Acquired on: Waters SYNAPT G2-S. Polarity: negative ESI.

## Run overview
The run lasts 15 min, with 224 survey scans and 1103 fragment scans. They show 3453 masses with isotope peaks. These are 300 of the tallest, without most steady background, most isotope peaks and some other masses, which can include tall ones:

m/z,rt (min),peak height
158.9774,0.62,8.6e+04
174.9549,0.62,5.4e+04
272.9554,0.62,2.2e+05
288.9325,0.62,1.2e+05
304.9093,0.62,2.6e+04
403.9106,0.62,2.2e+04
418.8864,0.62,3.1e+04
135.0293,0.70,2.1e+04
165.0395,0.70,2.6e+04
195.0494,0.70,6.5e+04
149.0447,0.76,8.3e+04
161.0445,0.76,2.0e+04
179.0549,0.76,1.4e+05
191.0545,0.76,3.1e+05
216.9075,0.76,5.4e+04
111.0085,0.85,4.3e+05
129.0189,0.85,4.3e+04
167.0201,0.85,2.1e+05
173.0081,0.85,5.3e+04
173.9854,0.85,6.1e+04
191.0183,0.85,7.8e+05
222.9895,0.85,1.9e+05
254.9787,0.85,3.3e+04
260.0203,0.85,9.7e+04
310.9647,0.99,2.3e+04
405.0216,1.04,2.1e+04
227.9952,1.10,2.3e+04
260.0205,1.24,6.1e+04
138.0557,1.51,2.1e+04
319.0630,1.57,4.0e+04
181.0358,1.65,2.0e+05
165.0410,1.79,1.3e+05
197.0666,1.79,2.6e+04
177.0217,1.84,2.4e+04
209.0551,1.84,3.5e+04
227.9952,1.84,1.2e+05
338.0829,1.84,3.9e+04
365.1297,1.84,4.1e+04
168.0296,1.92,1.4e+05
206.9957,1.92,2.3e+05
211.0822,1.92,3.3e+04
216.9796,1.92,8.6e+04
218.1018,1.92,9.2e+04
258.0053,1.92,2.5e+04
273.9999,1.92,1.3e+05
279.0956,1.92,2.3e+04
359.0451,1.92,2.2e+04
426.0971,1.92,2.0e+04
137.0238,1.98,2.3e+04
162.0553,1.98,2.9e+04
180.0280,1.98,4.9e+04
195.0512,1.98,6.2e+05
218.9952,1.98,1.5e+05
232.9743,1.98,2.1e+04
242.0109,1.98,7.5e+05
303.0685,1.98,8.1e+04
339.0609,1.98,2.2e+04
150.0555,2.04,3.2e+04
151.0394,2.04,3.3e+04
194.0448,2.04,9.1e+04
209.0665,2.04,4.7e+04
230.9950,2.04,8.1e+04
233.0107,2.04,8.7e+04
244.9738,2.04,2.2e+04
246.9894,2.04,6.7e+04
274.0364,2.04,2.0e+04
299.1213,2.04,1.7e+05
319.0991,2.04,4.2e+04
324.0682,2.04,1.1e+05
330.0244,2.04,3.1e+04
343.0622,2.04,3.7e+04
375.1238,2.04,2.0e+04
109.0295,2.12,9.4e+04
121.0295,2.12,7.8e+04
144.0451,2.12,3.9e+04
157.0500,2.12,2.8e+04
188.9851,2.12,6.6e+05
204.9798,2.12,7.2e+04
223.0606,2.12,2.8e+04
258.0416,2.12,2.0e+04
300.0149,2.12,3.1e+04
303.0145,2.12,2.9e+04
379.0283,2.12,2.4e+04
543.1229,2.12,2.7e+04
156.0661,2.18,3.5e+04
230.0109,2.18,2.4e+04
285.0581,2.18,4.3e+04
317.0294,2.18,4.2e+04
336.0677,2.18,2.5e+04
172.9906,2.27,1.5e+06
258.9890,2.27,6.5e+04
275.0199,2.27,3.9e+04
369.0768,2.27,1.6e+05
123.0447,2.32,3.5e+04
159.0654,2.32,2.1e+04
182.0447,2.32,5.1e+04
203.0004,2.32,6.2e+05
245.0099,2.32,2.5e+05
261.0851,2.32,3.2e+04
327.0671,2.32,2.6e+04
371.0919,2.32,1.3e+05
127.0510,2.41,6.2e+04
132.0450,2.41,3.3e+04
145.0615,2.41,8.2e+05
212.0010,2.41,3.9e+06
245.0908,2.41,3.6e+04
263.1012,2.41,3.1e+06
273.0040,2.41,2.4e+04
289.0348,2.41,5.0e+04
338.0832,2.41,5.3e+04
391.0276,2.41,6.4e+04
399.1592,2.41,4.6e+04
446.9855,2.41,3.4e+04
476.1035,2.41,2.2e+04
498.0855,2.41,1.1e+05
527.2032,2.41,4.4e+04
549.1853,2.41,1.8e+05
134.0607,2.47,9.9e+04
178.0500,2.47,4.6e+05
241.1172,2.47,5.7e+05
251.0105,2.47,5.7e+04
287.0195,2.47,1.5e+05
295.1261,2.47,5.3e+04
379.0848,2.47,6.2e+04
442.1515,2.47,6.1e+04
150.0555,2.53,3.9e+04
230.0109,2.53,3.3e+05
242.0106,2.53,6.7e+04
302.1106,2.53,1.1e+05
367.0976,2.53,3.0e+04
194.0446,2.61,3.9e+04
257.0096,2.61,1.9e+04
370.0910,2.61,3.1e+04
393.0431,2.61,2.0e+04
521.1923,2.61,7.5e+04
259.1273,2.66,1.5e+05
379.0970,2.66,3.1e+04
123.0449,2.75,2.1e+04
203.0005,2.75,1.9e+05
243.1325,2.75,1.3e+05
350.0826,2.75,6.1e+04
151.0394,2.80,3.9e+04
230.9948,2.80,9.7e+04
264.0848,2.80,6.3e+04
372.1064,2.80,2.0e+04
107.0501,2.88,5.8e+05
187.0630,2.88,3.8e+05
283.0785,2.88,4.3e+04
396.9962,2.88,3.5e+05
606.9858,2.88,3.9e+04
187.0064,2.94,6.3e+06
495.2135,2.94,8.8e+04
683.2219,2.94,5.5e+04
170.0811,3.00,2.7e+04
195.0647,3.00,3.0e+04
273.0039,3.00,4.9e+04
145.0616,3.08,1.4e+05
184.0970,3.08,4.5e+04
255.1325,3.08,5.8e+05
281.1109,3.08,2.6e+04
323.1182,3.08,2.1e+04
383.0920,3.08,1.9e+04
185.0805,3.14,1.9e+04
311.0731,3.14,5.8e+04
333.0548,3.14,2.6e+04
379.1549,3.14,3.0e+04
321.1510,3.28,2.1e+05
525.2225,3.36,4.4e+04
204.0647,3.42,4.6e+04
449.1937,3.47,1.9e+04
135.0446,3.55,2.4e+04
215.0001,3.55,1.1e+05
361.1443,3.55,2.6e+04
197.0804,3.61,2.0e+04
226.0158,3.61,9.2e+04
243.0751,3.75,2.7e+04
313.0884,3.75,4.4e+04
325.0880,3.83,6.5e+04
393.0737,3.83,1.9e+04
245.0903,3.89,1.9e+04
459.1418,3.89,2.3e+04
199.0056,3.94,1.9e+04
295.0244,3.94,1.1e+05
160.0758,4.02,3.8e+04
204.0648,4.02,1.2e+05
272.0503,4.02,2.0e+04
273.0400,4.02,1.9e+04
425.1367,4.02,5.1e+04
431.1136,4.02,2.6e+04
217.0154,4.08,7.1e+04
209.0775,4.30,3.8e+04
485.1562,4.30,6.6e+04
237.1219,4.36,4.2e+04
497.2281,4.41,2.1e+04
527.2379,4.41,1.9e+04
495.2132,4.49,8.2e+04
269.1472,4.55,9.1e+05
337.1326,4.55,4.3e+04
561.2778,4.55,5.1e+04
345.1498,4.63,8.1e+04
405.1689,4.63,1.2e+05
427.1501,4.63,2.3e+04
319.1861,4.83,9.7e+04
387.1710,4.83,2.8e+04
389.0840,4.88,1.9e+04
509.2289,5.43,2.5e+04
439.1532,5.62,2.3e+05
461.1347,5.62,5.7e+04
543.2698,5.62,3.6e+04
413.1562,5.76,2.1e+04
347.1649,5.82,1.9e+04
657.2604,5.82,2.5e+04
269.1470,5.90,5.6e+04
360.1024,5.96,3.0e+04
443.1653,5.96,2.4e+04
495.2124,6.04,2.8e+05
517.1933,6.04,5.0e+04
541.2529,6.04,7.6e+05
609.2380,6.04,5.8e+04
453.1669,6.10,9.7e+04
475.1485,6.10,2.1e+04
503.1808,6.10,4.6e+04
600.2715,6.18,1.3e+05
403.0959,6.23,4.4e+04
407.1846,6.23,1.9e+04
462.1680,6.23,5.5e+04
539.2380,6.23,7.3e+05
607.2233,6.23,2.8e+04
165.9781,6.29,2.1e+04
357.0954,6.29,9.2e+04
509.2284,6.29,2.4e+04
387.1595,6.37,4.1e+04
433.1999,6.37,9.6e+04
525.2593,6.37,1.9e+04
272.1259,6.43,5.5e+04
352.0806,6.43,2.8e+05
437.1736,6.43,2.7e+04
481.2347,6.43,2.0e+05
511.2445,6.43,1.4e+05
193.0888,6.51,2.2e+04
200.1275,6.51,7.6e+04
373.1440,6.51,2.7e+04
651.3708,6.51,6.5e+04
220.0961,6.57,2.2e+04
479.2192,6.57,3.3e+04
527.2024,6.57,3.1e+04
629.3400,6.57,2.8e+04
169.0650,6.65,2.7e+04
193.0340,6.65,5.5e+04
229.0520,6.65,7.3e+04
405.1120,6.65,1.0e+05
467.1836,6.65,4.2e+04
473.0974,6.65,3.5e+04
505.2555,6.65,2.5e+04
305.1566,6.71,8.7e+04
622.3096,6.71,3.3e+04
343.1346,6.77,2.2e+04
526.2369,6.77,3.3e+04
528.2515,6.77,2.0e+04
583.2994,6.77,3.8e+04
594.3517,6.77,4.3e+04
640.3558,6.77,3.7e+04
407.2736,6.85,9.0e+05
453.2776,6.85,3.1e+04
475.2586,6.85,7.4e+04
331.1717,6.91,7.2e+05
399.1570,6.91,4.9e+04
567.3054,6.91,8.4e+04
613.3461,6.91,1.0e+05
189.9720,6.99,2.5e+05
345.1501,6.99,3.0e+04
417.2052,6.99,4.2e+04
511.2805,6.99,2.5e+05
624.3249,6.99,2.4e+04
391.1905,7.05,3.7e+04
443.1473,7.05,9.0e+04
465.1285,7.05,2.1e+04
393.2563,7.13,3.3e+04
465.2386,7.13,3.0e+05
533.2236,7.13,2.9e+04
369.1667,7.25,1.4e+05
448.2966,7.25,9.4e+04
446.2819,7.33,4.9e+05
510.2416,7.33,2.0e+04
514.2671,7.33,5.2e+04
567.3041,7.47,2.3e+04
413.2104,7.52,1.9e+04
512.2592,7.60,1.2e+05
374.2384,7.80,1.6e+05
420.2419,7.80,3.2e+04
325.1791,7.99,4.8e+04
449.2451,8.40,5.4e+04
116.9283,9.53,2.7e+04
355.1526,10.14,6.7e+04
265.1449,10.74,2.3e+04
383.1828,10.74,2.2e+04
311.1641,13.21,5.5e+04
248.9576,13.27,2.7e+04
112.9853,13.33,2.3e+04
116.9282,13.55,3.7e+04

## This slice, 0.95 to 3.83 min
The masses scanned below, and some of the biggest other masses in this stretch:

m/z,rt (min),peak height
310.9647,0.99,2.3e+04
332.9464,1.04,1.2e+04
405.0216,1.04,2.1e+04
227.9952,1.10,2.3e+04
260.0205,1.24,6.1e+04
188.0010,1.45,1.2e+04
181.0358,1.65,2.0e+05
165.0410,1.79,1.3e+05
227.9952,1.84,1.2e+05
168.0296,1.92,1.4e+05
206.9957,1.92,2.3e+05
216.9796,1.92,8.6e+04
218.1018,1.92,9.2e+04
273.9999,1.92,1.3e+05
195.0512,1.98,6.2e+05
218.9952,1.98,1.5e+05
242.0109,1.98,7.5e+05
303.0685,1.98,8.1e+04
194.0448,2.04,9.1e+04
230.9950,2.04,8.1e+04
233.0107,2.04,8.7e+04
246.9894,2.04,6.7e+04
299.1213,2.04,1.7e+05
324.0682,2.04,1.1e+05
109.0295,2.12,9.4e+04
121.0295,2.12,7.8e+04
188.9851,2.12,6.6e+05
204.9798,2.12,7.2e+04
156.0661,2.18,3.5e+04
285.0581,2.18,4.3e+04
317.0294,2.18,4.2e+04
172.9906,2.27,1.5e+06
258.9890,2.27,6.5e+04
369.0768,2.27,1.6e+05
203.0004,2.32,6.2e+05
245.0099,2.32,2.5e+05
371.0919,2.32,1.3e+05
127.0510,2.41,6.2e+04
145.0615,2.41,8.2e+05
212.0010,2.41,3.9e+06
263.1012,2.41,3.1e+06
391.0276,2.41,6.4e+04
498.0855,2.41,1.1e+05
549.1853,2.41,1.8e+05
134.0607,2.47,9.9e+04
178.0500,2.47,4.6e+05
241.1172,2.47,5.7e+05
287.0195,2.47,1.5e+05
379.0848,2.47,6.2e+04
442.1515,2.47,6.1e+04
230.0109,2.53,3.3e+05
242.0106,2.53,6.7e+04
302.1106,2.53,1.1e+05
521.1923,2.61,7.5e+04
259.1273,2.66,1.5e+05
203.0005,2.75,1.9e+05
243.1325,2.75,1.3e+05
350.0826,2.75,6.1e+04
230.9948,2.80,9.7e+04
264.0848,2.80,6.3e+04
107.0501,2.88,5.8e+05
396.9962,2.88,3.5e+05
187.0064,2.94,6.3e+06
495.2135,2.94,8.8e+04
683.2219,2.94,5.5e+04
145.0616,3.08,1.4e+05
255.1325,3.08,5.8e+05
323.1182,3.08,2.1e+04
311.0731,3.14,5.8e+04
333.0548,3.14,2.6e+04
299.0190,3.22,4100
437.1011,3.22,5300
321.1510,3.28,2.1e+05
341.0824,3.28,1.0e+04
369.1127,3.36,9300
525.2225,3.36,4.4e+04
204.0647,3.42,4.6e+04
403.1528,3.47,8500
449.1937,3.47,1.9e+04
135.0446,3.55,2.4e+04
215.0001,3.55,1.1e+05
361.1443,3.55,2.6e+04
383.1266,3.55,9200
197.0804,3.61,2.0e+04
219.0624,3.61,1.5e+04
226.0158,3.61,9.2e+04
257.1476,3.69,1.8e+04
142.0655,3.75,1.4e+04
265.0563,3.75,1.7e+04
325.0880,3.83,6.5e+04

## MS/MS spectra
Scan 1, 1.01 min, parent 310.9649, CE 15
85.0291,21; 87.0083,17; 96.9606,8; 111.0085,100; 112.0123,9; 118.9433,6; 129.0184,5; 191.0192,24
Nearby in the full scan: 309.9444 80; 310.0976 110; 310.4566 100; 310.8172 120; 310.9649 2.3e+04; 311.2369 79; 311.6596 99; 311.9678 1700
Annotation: Ranked ion formulas (unconfirmed): C7H7N2O8S2- 0.46.

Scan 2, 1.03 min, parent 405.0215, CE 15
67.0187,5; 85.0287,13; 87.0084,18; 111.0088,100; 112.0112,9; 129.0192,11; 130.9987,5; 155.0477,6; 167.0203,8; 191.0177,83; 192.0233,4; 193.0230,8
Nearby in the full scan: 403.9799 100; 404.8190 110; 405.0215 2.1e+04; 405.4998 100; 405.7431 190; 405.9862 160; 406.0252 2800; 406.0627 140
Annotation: Ranked ion formulas (unconfirmed): C17H13N2O6S2- 0.18.

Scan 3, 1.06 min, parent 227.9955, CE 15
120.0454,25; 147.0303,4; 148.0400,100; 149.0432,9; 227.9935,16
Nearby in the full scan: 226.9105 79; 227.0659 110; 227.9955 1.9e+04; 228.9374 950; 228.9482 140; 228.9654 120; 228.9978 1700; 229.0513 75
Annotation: Likely formula C8H7NO5S ([M-H]-, ion C8H6NO5S-).
Peaks:
120.0454: C7H6NO-
148.0400: C8H6NO2- (SO3 lost)
Possible structures for C8H7NO5S [M-H]- (probability):
(2-oxo-1,3-dihydroindol-5-yl) hydrogen sulfate, O=C1Cc2cc(OS(=O)(=O)O)ccc2N1: 22%
(5-hydroxy-1H-indol-6-yl) hydrogen sulfate, O=S(=O)(O)Oc1cc2[nH]ccc2cc1O: 7%
O=C1Cc2ccc(OS(=O)(=O)O)cc2N1 (in silico): 4%
other: 67%

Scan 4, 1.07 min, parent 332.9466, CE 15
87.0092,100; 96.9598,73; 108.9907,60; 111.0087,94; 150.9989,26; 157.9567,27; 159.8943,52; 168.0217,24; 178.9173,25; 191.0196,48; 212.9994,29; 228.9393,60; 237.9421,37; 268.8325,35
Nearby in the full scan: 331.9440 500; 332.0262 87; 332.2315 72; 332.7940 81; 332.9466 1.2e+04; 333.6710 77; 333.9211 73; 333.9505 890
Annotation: No confident match or formula.

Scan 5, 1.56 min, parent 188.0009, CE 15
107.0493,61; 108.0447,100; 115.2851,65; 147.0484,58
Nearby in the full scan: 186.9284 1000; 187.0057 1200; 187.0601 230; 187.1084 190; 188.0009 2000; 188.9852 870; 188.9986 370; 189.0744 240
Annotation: Ion formula C6H6NO4S-; adduct and structure open. This scan alone may not settle the call. Much of the strong signal is not assigned to this ion.

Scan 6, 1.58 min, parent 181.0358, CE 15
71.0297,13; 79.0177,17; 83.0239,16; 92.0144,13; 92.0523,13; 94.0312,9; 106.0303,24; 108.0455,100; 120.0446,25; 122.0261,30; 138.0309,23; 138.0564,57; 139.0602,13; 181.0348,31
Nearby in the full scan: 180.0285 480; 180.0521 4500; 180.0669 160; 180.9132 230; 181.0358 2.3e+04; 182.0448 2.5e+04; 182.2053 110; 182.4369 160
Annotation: Ion formula C6H5N4O3-; adduct and structure open.
Peaks:
83.0239: C3H3N2O- (C3H2N2O2 lost)
94.0312: C5H4NO- (CHN3O2 lost)
138.0309: C5H4N3O2- (HNCO lost)
181.0348: precursor

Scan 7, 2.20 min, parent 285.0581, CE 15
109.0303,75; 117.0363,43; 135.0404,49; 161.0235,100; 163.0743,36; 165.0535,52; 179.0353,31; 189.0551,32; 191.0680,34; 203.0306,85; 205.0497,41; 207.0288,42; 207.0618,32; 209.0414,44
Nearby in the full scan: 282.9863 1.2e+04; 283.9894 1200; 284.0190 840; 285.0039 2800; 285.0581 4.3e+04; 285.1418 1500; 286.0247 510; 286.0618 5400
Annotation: Not annotated.

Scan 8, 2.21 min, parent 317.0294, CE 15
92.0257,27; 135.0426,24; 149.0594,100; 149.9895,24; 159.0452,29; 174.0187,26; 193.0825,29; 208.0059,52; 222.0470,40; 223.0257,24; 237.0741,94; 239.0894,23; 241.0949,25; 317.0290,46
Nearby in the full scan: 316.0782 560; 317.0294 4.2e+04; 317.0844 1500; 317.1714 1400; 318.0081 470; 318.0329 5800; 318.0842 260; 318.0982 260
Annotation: Neutral losses: SO3 to 237.0741.

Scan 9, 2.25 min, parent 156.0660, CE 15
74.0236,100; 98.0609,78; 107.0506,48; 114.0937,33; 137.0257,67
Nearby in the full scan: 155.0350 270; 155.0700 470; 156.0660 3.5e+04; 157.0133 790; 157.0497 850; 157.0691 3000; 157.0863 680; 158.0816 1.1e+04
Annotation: Likely formula C7H11NO3 ([M-H]-, ion C7H10NO3-).
Peaks:
74.0236: C2H4NO2- (C5H6O lost)
98.0609: C5H8NO- (C2H2O2 lost)

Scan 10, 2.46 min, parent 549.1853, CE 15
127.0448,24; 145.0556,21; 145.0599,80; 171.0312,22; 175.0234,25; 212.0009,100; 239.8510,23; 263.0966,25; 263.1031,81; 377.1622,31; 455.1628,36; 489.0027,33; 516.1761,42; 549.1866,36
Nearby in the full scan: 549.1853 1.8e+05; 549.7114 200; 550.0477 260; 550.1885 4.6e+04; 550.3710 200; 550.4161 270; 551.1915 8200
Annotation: Unassigned.

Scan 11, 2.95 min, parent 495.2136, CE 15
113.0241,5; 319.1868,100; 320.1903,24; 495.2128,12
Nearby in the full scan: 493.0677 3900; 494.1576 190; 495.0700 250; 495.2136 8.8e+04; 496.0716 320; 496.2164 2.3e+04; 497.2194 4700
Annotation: Ranked ion formulas (unconfirmed): C27H31N2O7- 0.22.

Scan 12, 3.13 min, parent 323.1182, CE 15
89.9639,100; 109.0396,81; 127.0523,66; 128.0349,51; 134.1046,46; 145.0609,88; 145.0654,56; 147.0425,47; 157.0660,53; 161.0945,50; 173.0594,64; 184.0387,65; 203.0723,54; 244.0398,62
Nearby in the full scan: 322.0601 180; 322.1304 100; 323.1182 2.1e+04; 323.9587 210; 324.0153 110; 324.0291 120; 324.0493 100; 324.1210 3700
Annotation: No annotation.

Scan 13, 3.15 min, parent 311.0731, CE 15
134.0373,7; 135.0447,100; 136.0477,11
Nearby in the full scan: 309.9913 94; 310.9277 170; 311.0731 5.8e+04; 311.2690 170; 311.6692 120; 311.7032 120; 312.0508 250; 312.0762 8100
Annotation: No confident match or formula.

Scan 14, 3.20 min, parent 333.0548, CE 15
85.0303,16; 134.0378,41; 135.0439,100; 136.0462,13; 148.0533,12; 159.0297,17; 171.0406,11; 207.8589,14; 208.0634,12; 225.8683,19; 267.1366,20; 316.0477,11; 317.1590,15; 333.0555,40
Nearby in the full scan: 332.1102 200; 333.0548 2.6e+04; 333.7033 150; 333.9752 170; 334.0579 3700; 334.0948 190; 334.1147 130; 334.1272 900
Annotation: Unassigned.

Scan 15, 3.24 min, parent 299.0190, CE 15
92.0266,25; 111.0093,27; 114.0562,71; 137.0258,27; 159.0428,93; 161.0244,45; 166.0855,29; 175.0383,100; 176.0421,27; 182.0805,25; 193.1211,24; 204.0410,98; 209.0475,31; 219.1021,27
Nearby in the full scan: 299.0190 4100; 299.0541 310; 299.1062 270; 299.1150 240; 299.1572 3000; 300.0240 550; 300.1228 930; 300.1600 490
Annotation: Unknown. The spectrum may be mixed.

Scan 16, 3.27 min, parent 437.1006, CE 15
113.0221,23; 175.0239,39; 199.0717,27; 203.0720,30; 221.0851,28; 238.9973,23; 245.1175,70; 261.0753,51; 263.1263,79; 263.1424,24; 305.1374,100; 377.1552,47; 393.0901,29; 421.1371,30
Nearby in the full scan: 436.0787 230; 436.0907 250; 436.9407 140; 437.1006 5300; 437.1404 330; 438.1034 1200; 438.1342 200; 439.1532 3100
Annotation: Not annotated.

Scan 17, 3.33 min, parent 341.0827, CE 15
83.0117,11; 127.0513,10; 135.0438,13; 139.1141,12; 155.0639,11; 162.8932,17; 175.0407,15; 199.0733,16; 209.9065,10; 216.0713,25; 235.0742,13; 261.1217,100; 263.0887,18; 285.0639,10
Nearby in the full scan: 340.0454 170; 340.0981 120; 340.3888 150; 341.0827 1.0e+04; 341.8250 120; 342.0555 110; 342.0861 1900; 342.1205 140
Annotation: No annotation.

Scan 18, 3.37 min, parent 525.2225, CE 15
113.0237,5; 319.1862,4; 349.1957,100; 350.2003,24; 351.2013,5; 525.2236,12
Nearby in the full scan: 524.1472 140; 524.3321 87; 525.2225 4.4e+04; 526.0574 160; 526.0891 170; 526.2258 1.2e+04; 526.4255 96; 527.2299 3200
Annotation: Likely formula C28H34N2O8 ([M-H]-, ion C28H33N2O8-).
Peaks:
113.0237: C5H5O3-
525.2236: precursor
Possible structures for C28H34N2O8 [M-H]- (probability):
CCCCc1ccc(OC2OC(C(=O)O)C(O)C(O)C2O)c(-c2nc3ccc(CCCC)cc3c(=O)[nH]2)c1: 36%
other: 64%

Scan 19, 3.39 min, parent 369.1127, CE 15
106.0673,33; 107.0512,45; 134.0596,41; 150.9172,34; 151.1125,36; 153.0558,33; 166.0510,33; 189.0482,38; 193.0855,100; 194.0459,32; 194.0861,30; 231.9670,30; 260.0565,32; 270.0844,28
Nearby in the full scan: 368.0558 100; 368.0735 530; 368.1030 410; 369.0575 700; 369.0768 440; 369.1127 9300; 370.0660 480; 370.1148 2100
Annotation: Ranked ion formulas (unconfirmed): C16H21N2O6S- 0.09. Neutral losses: C6H12O6 to 189.0482.

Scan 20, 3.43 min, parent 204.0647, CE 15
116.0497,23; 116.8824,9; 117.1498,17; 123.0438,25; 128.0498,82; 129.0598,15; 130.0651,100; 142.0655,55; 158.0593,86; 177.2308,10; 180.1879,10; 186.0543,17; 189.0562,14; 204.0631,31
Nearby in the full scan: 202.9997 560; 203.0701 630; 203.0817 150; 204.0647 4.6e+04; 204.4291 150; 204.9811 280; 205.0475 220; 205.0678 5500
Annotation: Ion formula C11H10NO3-; adduct and structure open. This scan alone may not settle the call.
Peaks:
116.0497: C8H6N- (C3H4O3 lost)
128.0498: C9H6N- (C2H4O3 lost)
130.0651: C9H8N- (C2H2O3 lost)
142.0655: C10H8N- (CH2O3 lost)

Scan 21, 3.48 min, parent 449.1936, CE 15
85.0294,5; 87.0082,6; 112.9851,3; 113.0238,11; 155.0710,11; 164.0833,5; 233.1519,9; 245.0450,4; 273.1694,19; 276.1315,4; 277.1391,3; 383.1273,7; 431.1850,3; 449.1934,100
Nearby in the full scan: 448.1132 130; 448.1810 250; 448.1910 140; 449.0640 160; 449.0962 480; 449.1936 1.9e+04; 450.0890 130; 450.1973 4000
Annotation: Ranked ion formulas (unconfirmed): C22H29N2O8- 0.47. Neutral losses: H2O to 431.1850.

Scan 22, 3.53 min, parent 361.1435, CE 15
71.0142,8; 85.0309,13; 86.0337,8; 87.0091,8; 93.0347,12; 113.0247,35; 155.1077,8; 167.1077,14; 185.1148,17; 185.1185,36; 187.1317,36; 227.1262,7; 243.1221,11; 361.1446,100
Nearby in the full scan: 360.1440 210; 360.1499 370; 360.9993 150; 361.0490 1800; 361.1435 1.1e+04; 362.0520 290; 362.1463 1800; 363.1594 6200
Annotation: Unassigned.

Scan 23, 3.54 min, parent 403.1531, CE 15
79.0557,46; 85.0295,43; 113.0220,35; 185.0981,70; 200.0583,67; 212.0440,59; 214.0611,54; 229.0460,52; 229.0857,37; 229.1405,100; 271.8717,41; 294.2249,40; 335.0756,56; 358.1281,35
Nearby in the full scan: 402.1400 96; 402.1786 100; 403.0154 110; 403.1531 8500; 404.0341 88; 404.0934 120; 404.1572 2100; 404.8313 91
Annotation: Unassigned.

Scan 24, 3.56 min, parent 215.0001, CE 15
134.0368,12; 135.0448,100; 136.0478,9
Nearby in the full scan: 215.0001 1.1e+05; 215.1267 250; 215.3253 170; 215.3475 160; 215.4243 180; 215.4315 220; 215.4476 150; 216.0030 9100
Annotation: Likely formula C8H8O5S ([M-H]-, ion C8H7O5S-). This scan alone may not settle the call.
Peaks:
135.0448: C8H7O2- (SO3 lost)
Possible structures for C8H8O5S [M-H]- (probability):
(5-ethenyl-2-hydroxyphenyl)oxidanesulfonic acid, C=Cc1ccc(O)c(OS(=O)(=O)O)c1: 19%
(4-ethenyl-2-hydroxyphenyl) hydrogen sulfate, C=Cc1ccc(OS(=O)(=O)O)c(O)c1 (in silico): 4%
other: 77%

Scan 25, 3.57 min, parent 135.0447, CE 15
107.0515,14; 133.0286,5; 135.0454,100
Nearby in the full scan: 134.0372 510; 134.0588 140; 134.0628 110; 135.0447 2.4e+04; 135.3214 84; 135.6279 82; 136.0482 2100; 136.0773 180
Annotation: Comes out with scan 24, which has this ion among its fragments, so it may be a piece broken off in the ion source. Without that clue: Likely formula C8H8O2 ([M-H]-, ion C8H7O2-). Class: Benzene and substituted derivatives. This scan alone may not settle the call.
Peaks:
107.0515: C7H7O- (CO lost)
135.0454: precursor
Possible structures for C8H8O2 [M-H]- (probability):
Phenylacetic acid, O=C(O)Cc1ccccc1: 37%
3-hydroxy-2-methylcyclohepta-2,4,6-trien-1-one, Cc1c(O)ccccc1=O: 14%
Benzyl formate, O=COCc1ccccc1: 4%
other: 45%

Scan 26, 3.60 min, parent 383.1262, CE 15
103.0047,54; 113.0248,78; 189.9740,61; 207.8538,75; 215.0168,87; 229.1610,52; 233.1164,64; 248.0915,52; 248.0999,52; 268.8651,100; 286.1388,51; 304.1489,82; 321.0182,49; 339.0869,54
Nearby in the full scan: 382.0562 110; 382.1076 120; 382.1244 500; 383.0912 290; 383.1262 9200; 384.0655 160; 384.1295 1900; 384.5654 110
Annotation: No annotation.

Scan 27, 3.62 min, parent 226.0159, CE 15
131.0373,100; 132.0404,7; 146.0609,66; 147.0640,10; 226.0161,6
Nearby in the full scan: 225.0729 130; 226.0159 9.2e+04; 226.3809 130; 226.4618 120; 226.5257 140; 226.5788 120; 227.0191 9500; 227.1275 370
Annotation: Likely formula C9H9NO4S ([M-H]-, ion C9H8NO4S-).
Peaks:
146.0609: C9H8NO- (SO3 lost)
226.0161: precursor
Possible structures for C9H9NO4S [M-H]- (probability):
Cn1ccc2cc(OS(=O)(=O)O)ccc21 (in silico): 8%
Cn1cc(OS(=O)(=O)O)c2ccccc21 (in silico): 4%
other: 88%

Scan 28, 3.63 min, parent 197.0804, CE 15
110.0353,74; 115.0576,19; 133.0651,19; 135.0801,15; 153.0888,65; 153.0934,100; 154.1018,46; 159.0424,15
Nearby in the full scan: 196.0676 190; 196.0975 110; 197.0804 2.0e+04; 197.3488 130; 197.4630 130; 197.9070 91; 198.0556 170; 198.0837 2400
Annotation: Likely formula C10H14O4 ([M-H]-, ion C10H13O4-).

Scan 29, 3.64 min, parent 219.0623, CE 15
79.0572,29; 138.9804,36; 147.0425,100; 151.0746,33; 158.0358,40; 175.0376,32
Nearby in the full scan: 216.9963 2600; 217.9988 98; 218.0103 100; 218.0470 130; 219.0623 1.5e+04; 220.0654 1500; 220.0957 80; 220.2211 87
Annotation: Comes out with scan 28, and together they fit one molecule, C10H14O4, as [M-H]- there and [M+Na-2H]- here. That would make the ion C10H12NaO4-.
Peaks:
147.0425: C7H8NaO2- (C3H4O2 lost)
175.0376: C8H8NaO3- (C2H4O lost)

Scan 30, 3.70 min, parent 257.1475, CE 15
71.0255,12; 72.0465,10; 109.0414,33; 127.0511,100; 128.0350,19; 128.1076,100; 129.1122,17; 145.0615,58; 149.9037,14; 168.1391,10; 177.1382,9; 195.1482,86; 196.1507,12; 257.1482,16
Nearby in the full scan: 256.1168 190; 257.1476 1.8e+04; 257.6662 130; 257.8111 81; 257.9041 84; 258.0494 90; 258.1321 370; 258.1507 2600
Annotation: Unknown.

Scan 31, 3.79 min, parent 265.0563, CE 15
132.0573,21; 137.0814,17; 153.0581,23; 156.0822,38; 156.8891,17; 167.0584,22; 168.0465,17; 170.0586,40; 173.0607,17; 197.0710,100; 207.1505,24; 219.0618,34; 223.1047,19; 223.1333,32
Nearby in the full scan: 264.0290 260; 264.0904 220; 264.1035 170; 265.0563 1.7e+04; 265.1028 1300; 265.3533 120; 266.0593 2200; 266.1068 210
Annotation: No annotation.

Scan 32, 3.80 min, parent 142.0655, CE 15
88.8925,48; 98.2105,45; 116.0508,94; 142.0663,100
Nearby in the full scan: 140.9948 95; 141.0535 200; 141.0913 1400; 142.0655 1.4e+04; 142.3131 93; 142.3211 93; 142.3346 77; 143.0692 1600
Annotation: Likely formula C10H9N ([M-H]-, ion C10H8N-). This scan alone may not settle the call.
Peaks:
116.0508: C8H6N- (C2H2 lost)
142.0663: precursor

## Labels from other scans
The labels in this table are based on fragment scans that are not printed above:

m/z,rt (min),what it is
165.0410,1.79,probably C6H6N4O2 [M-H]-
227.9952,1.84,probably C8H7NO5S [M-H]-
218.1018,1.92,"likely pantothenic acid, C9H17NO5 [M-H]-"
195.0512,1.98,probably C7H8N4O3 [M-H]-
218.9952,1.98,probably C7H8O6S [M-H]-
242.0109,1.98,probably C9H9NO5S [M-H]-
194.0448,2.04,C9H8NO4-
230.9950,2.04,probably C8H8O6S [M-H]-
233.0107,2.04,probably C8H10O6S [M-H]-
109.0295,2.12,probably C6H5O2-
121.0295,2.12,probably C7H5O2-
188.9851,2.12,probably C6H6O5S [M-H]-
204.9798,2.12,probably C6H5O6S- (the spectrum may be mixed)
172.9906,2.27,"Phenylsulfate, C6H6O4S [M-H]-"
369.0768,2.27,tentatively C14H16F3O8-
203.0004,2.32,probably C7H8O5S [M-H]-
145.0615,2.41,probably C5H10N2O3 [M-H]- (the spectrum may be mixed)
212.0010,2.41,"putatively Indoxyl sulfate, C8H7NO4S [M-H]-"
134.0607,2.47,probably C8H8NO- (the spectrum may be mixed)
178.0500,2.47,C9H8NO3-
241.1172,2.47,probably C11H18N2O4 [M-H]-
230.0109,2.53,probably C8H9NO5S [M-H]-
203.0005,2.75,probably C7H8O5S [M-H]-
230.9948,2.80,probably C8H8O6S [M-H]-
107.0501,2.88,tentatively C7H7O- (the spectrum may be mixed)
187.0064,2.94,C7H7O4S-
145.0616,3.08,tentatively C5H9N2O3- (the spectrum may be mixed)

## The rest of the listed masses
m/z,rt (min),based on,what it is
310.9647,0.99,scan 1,not assigned
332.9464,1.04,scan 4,not assigned
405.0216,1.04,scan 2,not assigned
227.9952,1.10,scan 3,probably C8H7NO5S [M-H]-
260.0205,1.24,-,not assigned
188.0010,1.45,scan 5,probably C6H6NO4S- (the spectrum may be mixed)
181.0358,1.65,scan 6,C6H5N4O3-
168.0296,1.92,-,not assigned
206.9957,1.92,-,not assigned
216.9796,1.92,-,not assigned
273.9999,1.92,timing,probably [M+HCOO]- of the molecule that gives 227.9952 (C8H7NO5S)
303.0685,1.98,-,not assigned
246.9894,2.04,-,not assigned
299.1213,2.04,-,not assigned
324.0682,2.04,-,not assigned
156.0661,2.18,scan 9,probably C7H11NO3 [M-H]-
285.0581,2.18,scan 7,not assigned
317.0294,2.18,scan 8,not assigned
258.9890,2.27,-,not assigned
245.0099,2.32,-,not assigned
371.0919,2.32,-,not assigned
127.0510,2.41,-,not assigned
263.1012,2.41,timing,probably [M+Na-2H]- of the molecule that gives 241.1172 (C11H18N2O4)
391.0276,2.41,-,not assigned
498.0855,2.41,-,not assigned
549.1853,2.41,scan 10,not assigned
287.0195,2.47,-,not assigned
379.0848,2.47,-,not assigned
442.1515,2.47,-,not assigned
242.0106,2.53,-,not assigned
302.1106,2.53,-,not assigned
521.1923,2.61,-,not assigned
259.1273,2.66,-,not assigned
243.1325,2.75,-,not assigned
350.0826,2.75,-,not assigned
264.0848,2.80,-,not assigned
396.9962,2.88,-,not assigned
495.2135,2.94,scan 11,not assigned
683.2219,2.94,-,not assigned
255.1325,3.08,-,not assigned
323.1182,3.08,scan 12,not assigned
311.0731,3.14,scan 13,not assigned
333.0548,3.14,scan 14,not assigned
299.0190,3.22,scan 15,not assigned
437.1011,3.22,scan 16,not assigned
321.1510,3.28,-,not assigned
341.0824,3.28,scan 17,not assigned
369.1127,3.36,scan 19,not assigned
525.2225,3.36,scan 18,probably C28H34N2O8 [M-H]-
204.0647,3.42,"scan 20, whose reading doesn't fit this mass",not assigned
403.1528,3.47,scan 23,not assigned
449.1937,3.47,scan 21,not assigned
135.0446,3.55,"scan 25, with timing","C8H7O2-, probably an in-source fragment of the molecule that gives 215.0001 (C8H8O5S)"
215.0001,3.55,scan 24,probably C8H8O5S [M-H]-
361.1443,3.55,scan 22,not assigned
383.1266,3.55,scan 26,not assigned
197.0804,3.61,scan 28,probably C10H14O4 [M-H]-
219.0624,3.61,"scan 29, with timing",probably [M+Na-2H]- of the molecule that gives 197.0804 (C10H14O4)
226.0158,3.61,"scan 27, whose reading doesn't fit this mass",not assigned
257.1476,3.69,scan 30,not assigned
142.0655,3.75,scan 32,probably C10H9N [M-H]-
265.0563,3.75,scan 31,not assigned
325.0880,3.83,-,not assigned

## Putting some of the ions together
- At 1.84 min, 2 masses probably come from one molecule, C8H7NO5S: 227.9952 [M-H]- and 273.9999 [M+HCOO]-.
- At 2.47 min, 2 masses probably come from one molecule, C11H18N2O4: 241.1172 [M-H]- and 263.1012 [M+Na-2H]-.
- At 3.55 min, 2 masses probably come from one molecule, C8H8O5S: 215.0001 [M-H]- and 135.0446 fragment.
- At 3.61 min, 2 masses probably come from one molecule, C10H14O4: 197.0804 [M-H]- and 219.0624 [M+Na-2H]-.